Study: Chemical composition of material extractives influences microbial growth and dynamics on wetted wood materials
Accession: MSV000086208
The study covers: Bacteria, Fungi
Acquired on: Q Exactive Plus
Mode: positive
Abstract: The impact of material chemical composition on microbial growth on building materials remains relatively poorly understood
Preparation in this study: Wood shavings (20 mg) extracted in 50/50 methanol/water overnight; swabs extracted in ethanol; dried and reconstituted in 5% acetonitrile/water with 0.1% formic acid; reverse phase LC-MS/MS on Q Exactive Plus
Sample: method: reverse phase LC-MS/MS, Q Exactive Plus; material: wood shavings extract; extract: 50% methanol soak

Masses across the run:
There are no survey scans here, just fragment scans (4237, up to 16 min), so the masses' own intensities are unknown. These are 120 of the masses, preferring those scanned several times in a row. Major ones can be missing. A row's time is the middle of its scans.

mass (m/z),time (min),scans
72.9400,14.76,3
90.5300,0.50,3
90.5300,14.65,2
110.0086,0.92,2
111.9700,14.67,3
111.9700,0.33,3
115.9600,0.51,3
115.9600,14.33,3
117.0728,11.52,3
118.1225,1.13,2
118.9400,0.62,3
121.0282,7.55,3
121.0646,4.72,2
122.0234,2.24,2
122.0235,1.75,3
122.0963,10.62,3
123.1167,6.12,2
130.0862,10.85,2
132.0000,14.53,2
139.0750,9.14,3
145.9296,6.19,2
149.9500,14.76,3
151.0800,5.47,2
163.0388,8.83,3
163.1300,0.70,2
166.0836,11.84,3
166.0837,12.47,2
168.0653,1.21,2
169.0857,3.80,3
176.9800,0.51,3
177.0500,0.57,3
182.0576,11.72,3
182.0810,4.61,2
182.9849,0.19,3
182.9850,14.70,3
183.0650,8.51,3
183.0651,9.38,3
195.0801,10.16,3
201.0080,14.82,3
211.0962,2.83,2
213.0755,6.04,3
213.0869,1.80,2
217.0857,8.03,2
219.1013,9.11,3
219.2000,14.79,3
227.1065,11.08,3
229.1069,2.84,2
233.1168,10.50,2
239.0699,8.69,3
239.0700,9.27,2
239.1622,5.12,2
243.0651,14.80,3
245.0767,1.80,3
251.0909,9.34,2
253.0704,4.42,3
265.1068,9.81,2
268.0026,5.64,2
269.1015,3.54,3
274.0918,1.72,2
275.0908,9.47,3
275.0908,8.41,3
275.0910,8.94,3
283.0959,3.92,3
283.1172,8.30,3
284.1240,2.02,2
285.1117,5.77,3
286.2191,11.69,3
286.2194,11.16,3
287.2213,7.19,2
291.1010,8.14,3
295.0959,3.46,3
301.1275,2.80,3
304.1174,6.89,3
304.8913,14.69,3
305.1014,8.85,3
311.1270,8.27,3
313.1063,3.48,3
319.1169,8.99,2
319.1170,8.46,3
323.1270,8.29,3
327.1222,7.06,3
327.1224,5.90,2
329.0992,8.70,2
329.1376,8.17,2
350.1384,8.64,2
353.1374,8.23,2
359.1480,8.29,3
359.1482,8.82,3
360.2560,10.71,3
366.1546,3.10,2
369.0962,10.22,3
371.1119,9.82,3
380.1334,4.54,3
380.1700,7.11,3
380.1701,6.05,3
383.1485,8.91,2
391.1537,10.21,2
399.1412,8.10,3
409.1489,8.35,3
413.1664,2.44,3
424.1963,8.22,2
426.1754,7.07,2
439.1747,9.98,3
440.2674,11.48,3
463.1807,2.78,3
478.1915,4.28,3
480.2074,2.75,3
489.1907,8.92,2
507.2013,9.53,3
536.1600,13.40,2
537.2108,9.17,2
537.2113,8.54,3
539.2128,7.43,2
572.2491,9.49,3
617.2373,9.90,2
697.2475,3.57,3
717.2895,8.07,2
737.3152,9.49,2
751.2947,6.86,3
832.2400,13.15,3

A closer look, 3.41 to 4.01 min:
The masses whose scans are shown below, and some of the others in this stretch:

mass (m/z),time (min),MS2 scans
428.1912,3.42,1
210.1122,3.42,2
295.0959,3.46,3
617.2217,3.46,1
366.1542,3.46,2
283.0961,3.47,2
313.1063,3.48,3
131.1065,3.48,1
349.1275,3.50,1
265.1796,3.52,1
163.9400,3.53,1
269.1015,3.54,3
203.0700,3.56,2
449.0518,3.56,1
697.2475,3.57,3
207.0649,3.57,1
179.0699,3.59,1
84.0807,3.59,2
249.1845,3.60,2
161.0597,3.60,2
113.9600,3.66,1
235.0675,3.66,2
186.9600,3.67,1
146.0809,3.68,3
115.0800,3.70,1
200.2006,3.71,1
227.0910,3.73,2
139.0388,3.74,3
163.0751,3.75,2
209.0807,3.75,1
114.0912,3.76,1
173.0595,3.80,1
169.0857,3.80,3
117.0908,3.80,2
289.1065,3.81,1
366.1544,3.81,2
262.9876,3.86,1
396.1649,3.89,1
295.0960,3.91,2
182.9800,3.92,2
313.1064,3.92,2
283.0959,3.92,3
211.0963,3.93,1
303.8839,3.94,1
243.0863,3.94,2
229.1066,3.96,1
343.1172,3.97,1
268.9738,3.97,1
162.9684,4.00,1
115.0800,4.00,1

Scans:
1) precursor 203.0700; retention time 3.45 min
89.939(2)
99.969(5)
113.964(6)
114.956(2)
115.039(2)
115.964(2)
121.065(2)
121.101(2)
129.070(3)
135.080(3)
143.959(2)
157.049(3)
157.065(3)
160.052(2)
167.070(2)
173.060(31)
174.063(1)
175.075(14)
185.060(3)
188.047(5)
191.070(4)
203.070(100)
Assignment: Composition C12H11O3+; not identified further. Confidence 0.99.
Assigned peaks:
  m/z 203.070 precursor
  m/z 185.060 C12H9O2+ loss of H2O
  m/z 175.075 C11H11O2+ loss of CO
  m/z 173.060 C11H9O2+ loss of CH2O
  m/z 157.065 C11H9O+ loss of CH2O2
  m/z 129.070 C10H9+ loss of C2H2O3
  m/z 121.065 C8H9O+ loss of C4H2O2
  m/z 115.039 C5H7O3+ loss of C7H4

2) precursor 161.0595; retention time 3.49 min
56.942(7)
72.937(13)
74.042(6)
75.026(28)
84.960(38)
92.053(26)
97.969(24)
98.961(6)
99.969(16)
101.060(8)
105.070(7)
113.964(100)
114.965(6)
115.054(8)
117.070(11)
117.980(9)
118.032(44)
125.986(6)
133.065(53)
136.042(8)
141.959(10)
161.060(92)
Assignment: Best ion formula, uncertain: C10H9O2+. Much of the strong signal is not assigned to this ion.

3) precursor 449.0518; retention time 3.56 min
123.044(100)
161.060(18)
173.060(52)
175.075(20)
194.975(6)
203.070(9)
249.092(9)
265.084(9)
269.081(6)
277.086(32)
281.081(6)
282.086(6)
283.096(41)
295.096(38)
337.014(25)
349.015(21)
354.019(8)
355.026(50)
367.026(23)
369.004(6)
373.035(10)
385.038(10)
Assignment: Formula candidates: C20H17O10S+ 0.49. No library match.

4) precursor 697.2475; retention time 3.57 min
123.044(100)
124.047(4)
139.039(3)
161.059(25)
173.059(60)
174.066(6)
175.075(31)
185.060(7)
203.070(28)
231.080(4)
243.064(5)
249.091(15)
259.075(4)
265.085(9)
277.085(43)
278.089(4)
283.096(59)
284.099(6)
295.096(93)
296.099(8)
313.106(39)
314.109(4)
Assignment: Best ion formula, uncertain: C36H41O14+. Confidence 0.83.
Candidates for C18H20O7 [2M+H]+, with the chance of each:
  3,3'-bisdemethyltanegool, OCC1C(c2ccc(O)c(O)c2)OCC1C(O)c1ccc(O)c(O)c1: 0.23
  something else: 0.77
Assigned peaks:
  m/z 313.106 C18H17O5+
  m/z 295.096 C18H15O4+
  m/z 283.096 C17H15O4+
  m/z 277.085 C18H13O3+
  m/z 265.085 C17H13O3+
  m/z 249.091 C17H13O2+
  m/z 243.064 C14H11O4+
  m/z 203.070 C12H11O3+
  m/z 185.060 C12H9O2+
  m/z 175.075 C11H11O2+
  m/z 173.059 C11H9O2+
  m/z 161.059 C10H9O2+
  m/z 123.044 C7H7O2+

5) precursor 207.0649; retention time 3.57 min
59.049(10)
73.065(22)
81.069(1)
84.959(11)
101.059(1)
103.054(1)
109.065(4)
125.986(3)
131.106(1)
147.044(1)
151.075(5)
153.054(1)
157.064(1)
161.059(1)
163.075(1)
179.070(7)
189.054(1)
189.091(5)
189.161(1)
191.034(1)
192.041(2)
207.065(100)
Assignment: Ion C11H11O4+, likely [M+H]+ of C11H10O4; structure open.

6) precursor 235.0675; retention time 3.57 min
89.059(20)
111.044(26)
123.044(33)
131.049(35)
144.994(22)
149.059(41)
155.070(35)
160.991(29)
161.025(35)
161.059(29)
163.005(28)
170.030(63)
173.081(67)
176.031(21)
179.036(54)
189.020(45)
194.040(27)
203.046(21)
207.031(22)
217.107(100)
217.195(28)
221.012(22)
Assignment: Small ions: 89.059 C4H9O2+. Possible markers: 89.059 (polyethylene glycol unit). No formula scored well. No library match.

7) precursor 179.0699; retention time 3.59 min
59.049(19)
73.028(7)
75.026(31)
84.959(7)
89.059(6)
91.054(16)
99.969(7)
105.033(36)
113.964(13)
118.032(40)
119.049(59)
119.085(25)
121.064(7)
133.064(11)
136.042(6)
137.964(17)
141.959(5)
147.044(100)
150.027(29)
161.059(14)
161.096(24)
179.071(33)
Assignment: Ion C10H11O3+, likely [M+H]+ of C10H10O3; structure open. Confidence 0.84.
Assigned peaks:
  m/z 179.071 precursor
  m/z 161.059 C10H9O2+ loss of H2O
  m/z 147.044 C9H7O2+ loss of CH4O
  m/z 133.064 C9H9O+ loss of CH2O2
  m/z 121.064 C8H9O+ loss of C2H2O2
  m/z 119.049 C8H7O+ loss of C2H4O2
  m/z 105.033 C7H5O+ loss of C3H6O2
  m/z 91.054 C7H7+ loss of C3H4O3
  m/z 73.028 C3H5O2+
  m/z 59.049 C3H7O+

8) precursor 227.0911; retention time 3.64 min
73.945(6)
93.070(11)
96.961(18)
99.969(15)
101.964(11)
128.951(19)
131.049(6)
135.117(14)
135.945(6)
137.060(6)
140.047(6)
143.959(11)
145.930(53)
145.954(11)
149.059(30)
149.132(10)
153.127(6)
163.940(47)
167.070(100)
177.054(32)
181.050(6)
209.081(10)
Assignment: Ion C11H15O5+, likely [M+H]+ of C11H14O5; structure open. Confidence 0.91.
Assigned peaks:
  m/z 209.081 C11H13O4+ loss of H2O
  m/z 181.050 C9H9O4+ loss of C2H6O
  m/z 177.054 C10H9O3+
  m/z 167.070 C9H11O3+ loss of C2H4O2
  m/z 149.059 C9H9O2+ loss of C2H6O3
  m/z 137.060 C8H9O2+ loss of C3H6O3
  m/z 131.049 C9H7O+
  m/z 93.070 C7H9+

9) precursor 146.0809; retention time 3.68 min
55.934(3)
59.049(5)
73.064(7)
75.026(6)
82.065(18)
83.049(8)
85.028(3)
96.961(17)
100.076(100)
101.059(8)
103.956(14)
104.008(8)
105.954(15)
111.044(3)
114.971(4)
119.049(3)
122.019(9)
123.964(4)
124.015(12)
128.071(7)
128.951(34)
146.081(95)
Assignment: Ion C6H12NO3+, likely [M+H]+ of C6H11NO3; structure open. Confidence 0.94.
Assigned peaks:
  m/z 146.081 precursor
  m/z 128.071 C6H10NO2+ loss of H2O
  m/z 101.059 C5H9O2+ loss of CH3NO
  m/z 100.076 C5H10NO+ loss of CH2O2
  m/z 83.049 C5H7O+ loss of CH5NO2
  m/z 82.065 C5H8N+ loss of CH2O2 + H2O
  m/z 73.064 C4H9O+ loss of C2H3NO2
  m/z 59.049 C3H7O+ loss of C3H5NO2

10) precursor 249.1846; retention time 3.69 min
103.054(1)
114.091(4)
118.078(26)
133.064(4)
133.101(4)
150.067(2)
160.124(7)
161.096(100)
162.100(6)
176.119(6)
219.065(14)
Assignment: Composition C16H25O2+; not identified further. Possibly formed in the source. Confidence 0.98.
Assigned peaks:
  m/z 161.096 C11H13O+ loss of C5H12O

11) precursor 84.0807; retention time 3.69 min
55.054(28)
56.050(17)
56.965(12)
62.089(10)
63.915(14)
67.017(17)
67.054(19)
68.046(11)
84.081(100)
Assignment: Composition C5H10N+; not identified further. A better scan would help confirm this.

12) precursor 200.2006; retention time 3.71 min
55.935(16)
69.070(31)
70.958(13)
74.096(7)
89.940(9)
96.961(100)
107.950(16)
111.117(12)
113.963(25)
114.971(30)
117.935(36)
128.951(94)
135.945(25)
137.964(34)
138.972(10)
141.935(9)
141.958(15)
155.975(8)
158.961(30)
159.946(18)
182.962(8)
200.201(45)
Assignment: Best ion formula, uncertain: C12H26NO+. A better scan would help confirm this. Much of the strong signal is not assigned to this ion.

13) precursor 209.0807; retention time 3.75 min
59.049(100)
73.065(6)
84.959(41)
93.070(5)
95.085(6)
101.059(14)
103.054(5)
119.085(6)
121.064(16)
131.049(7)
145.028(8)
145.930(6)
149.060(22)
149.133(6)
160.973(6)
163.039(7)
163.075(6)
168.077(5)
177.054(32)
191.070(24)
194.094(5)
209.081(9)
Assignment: Composition C11H13O4+; not identified further. Confidence 1.00.
Candidates for C11H12O4 [M+H]+, with the chance of each:
  Sinapaldehyde, COc1cc(C=CC=O)cc(OC)c1O: 0.19
  Methyl ferulate, COC(=O)C=Cc1ccc(O)c(OC)c1: 0.06
  something else: 0.75
Assigned peaks:
  m/z 209.081 precursor
  m/z 191.070 C11H11O3+ loss of H2O
  m/z 177.054 C10H9O3+ loss of CH4O
  m/z 163.075 C10H11O2+ loss of CH2O2
  m/z 163.039 C9H7O3+ loss of C2H6O
  m/z 149.060 C9H9O2+ loss of C2H4O2
  m/z 145.028 C9H5O2+
  m/z 131.049 C9H7O+ loss of C2H6O3
  m/z 121.064 C8H9O+ loss of C3H4O3
  m/z 119.085 C9H11+ loss of C2H2O4
  m/z 103.054 C8H7+
  m/z 101.059 C5H9O2+
  m/z 95.085 C7H11+
  m/z 93.070 C7H9+
  m/z 73.065 C4H9O+
  m/z 59.049 C3H7O+

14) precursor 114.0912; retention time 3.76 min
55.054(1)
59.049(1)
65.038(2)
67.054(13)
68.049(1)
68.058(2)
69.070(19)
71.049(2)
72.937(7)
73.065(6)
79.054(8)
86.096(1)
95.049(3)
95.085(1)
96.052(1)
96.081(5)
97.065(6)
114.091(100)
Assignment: Composition C6H12NO+; not identified further. Confidence 0.92.
Assigned peaks:
  m/z 114.091 precursor
  m/z 97.065 C6H9O+ loss of NH3
  m/z 96.081 C6H10N+ loss of H2O
  m/z 79.054 C6H7+ loss of H2O + NH3
  m/z 73.065 C4H9O+ loss of C2H3N
  m/z 71.049 C4H7O+ loss of C2H5N
  m/z 69.070 C5H9+ loss of CH3NO
  m/z 68.049 C4H6N+ loss of C2H6O
  m/z 67.054 C5H7+ loss of CH5NO
  m/z 65.038 C5H5+
  m/z 55.054 C4H7+ loss of C2H5NO

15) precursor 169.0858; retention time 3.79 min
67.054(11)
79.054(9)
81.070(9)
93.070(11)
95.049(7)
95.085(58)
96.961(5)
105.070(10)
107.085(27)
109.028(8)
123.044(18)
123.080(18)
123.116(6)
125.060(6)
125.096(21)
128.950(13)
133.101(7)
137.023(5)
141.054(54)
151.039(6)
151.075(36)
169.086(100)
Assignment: Composition C9H13O3+; not identified further. Confidence 0.99.
Assigned peaks:
  m/z 169.086 precursor
  m/z 151.075 C9H11O2+ loss of H2O
  m/z 141.054 C7H9O3+ loss of C2H4
  m/z 125.096 C8H13O+ loss of CO2
  m/z 125.060 C7H9O2+ loss of C2H4O
  m/z 123.080 C8H11O+ loss of CH2O2
  m/z 123.044 C7H7O2+ loss of C2H6O
  m/z 109.028 C6H5O2+ loss of C3H8O
  m/z 107.085 C8H11+ loss of CH2O3
  m/z 105.070 C8H9+ loss of CH2O2 + H2O
  m/z 95.085 C7H11+ loss of C2H2O3
  m/z 95.049 C6H7O+ loss of C3H6O2
  m/z 93.070 C7H9+ loss of C2H4O3
  m/z 81.070 C6H9+ loss of C3H4O3
  m/z 79.054 C6H7+ loss of C3H6O3
  m/z 67.054 C5H7+

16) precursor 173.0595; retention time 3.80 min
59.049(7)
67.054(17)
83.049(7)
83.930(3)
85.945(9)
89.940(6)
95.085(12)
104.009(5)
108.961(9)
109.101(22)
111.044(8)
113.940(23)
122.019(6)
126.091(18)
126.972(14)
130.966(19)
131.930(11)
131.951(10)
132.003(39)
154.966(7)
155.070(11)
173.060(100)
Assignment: Best ion formula, uncertain: C11H9O2+. The call may need more than this one scan. Much of the strong signal is not assigned to this ion.

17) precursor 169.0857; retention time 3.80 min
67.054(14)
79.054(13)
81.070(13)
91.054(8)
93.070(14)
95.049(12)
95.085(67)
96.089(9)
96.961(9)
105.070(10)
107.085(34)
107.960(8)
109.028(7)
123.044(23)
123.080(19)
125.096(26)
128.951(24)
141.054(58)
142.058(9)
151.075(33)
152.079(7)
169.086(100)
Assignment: Composition C9H13O3+; not identified further. Confidence 0.99.
Assigned peaks:
  m/z 169.086 precursor
  m/z 151.075 C9H11O2+ loss of H2O
  m/z 141.054 C7H9O3+ loss of C2H4
  m/z 125.096 C8H13O+ loss of CO2
  m/z 123.080 C8H11O+ loss of CH2O2
  m/z 123.044 C7H7O2+ loss of C2H6O
  m/z 109.028 C6H5O2+ loss of C3H8O
  m/z 107.085 C8H11+ loss of CH2O3
  m/z 105.070 C8H9+ loss of CH2O2 + H2O
  m/z 95.085 C7H11+ loss of C2H2O3
  m/z 95.049 C6H7O+ loss of C3H6O2
  m/z 93.070 C7H9+ loss of C2H4O3
  m/z 91.054 C7H7+ loss of C2H6O3
  m/z 81.070 C6H9+ loss of C3H4O3
  m/z 79.054 C6H7+ loss of C3H6O3
  m/z 67.054 C5H7+

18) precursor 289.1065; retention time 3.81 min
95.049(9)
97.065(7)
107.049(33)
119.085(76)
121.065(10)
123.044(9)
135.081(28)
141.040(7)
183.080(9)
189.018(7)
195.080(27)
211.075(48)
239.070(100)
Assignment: Ion C16H17O5+, likely [M+H]+ of C16H16O5; structure open. Confidence 0.85.
Assigned peaks:
  m/z 239.070 C15H11O3+
  m/z 211.075 C14H11O2+ loss of C2H6O3
  m/z 195.080 C14H11O+ loss of C2H6O4
  m/z 183.080 C13H11O+
  m/z 135.081 C9H11O+
  m/z 123.044 C7H7O2+
  m/z 121.065 C8H9O+
  m/z 119.085 C9H11+
  m/z 107.049 C7H7O+
  m/z 97.065 C6H9O+
  m/z 95.049 C6H7O+

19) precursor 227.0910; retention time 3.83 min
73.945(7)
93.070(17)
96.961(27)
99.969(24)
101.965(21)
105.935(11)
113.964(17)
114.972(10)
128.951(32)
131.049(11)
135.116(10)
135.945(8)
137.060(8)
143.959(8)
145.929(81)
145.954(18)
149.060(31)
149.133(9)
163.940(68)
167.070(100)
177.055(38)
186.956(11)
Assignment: Ion C11H15O5+, likely [M+H]+ of C11H14O5; structure open. Much of the strong signal is not assigned to this ion.

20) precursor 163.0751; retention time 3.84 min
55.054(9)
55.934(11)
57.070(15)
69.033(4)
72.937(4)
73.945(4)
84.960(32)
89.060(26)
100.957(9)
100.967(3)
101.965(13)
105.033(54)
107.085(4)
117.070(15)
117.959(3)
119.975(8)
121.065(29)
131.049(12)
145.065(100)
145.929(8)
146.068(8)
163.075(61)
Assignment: Composition C10H11O2+; not identified further. Possibly formed in the source. Confidence 1.00.
Assigned peaks:
  m/z 163.075 precursor
  m/z 145.065 C10H9O+ loss of H2O
  m/z 131.049 C9H7O+ loss of CH4O
  m/z 121.065 C8H9O+ loss of C2H2O
  m/z 117.070 C9H9+ loss of CH2O2
  m/z 105.033 C7H5O+ loss of C3H6O
  m/z 55.054 C4H7+

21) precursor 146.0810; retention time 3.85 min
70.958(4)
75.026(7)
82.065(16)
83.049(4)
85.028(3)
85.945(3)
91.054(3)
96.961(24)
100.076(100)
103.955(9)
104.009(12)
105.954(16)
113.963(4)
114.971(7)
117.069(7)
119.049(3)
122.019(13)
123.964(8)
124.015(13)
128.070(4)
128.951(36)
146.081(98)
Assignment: Ion C6H12NO3+, likely [M+H]+ of C6H11NO3; structure open. Confidence 0.94. Likely class: Carboxylic acids and derivatives.
Assigned peaks:
  m/z 146.081 precursor
  m/z 100.076 C5H10NO+ loss of CH2O2
  m/z 83.049 C5H7O+ loss of CH5NO2
  m/z 82.065 C5H8N+ loss of CH2O2 + H2O

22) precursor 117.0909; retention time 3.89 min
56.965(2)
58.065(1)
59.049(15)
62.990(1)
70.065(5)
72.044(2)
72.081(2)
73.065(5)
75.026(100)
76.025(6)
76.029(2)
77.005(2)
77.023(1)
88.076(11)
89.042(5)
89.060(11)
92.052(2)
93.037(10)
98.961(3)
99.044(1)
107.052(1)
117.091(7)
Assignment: Composition C6H13O2+; not identified further. A better scan would help confirm this. Much of the strong signal is not assigned to this ion.

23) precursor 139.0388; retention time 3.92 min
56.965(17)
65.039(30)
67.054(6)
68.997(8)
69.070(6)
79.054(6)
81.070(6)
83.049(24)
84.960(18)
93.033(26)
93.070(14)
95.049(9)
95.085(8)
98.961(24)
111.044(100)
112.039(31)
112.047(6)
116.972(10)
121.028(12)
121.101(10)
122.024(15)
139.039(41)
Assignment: Ion C7H7O3+, likely [M+H]+ of C7H6O3; structure open. Confidence 0.75.
Assigned peaks:
  m/z 139.039 precursor
  m/z 121.028 C7H5O2+ loss of H2O
  m/z 111.044 C6H7O2+ loss of CO
  m/z 95.049 C6H7O+ loss of CO2
  m/z 93.033 C6H5O+ loss of CH2O2
  m/z 83.049 C5H7O+ loss of C2O2
  m/z 68.997 C3HO2+ loss of C4H6O
  m/z 67.054 C5H7+ loss of C2O3
  m/z 65.039 C5H5+ loss of C2H2O3

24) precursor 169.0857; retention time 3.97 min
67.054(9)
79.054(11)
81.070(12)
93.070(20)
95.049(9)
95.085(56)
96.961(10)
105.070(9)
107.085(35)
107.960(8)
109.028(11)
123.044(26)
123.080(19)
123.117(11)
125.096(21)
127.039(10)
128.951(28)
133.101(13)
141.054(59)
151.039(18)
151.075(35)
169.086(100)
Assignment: Composition C9H13O3+; not identified further. Confidence 0.99.
Assigned peaks:
  m/z 169.086 precursor
  m/z 151.075 C9H11O2+ loss of H2O
  m/z 141.054 C7H9O3+ loss of C2H4
  m/z 127.039 C6H7O3+ loss of C3H6
  m/z 125.096 C8H13O+ loss of CO2
  m/z 123.080 C8H11O+ loss of CH2O2
  m/z 123.044 C7H7O2+ loss of C2H6O
  m/z 109.028 C6H5O2+ loss of C3H8O
  m/z 107.085 C8H11+ loss of CH2O3
  m/z 105.070 C8H9+ loss of CH2O2 + H2O
  m/z 95.085 C7H11+ loss of C2H2O3
  m/z 95.049 C6H7O+ loss of C3H6O2
  m/z 93.070 C7H9+ loss of C2H4O3
  m/z 81.070 C6H9+ loss of C3H4O3
  m/z 79.054 C6H7+ loss of C3H6O3
  m/z 67.054 C5H7+

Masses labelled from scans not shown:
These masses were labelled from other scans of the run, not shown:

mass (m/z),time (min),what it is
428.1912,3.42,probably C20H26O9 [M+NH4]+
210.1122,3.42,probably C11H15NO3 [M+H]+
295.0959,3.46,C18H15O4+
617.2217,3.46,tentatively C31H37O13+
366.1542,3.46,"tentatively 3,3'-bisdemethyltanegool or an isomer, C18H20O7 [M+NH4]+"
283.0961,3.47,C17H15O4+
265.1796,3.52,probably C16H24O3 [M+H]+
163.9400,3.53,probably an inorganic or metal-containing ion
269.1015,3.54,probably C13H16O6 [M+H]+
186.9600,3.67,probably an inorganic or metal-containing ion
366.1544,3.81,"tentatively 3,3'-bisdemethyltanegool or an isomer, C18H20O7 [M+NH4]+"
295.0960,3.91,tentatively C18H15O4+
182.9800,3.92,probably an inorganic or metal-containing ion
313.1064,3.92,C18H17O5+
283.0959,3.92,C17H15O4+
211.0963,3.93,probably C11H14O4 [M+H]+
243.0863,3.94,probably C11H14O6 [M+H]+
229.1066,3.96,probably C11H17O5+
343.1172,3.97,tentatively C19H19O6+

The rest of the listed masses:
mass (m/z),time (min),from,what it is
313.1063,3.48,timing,"probably [M+H-2H2O]+ of the molecule that gives 366.1542 (tentatively 3,3'-bisdemethyltanegool or an isomer)"
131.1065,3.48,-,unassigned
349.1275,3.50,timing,"probably [M+H]+ of the molecule that gives 366.1542 (tentatively 3,3'-bisdemethyltanegool or an isomer)"
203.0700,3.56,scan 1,C12H11O3+
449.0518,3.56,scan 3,unassigned
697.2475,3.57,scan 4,tentatively C36H41O14+
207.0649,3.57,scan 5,probably C11H10O4 [M+H]+
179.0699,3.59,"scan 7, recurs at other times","probably C10H10O3 [M+H]+ (perhaps background, or a peak's tail)"
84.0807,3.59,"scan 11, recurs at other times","probably C5H10N+ (perhaps background, or a peak's tail)"
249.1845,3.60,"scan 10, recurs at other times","C16H25O2+ (perhaps background, or a peak's tail)"
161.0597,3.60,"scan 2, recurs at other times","tentatively C10H9O2+ (the spectrum may be mixed) (perhaps background, or a peak's tail)"
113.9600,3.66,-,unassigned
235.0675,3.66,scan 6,unassigned
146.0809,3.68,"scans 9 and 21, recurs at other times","probably C6H11NO3 [M+H]+ (perhaps background, or a peak's tail)"
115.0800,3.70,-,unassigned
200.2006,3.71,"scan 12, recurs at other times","tentatively C12H26NO+ (the spectrum may be mixed) (perhaps background, or a peak's tail)"
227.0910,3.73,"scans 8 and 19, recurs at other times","probably C11H14O5 [M+H]+ (perhaps background, or a peak's tail)"
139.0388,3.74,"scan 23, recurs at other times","probably C7H6O3 [M+H]+ (perhaps background, or a peak's tail)"
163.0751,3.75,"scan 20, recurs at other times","C10H11O2+ (perhaps background, or a peak's tail)"
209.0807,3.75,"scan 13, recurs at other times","C11H13O4+ (perhaps background, or a peak's tail)"
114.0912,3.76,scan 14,C6H12NO+
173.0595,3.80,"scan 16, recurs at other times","tentatively C11H9O2+ (the spectrum may be mixed) (perhaps background, or a peak's tail)"
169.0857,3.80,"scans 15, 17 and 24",C9H13O3+
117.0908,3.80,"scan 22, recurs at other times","probably C6H13O2+ (the spectrum may be mixed) (perhaps background, or a peak's tail)"
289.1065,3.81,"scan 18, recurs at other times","probably C16H16O5 [M+H]+ (perhaps background, or a peak's tail)"
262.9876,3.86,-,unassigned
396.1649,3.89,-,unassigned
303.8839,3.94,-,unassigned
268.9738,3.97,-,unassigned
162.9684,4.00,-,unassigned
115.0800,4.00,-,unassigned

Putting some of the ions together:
- At 3.46 min, 3 masses probably come from one molecule, tentatively 3,3'-bisdemethyltanegool or an isomer (C18H20O7): 366.1542 [M+NH4]+, 349.1275 [M+H]+ and 313.1063 [M+H-2H2O]+.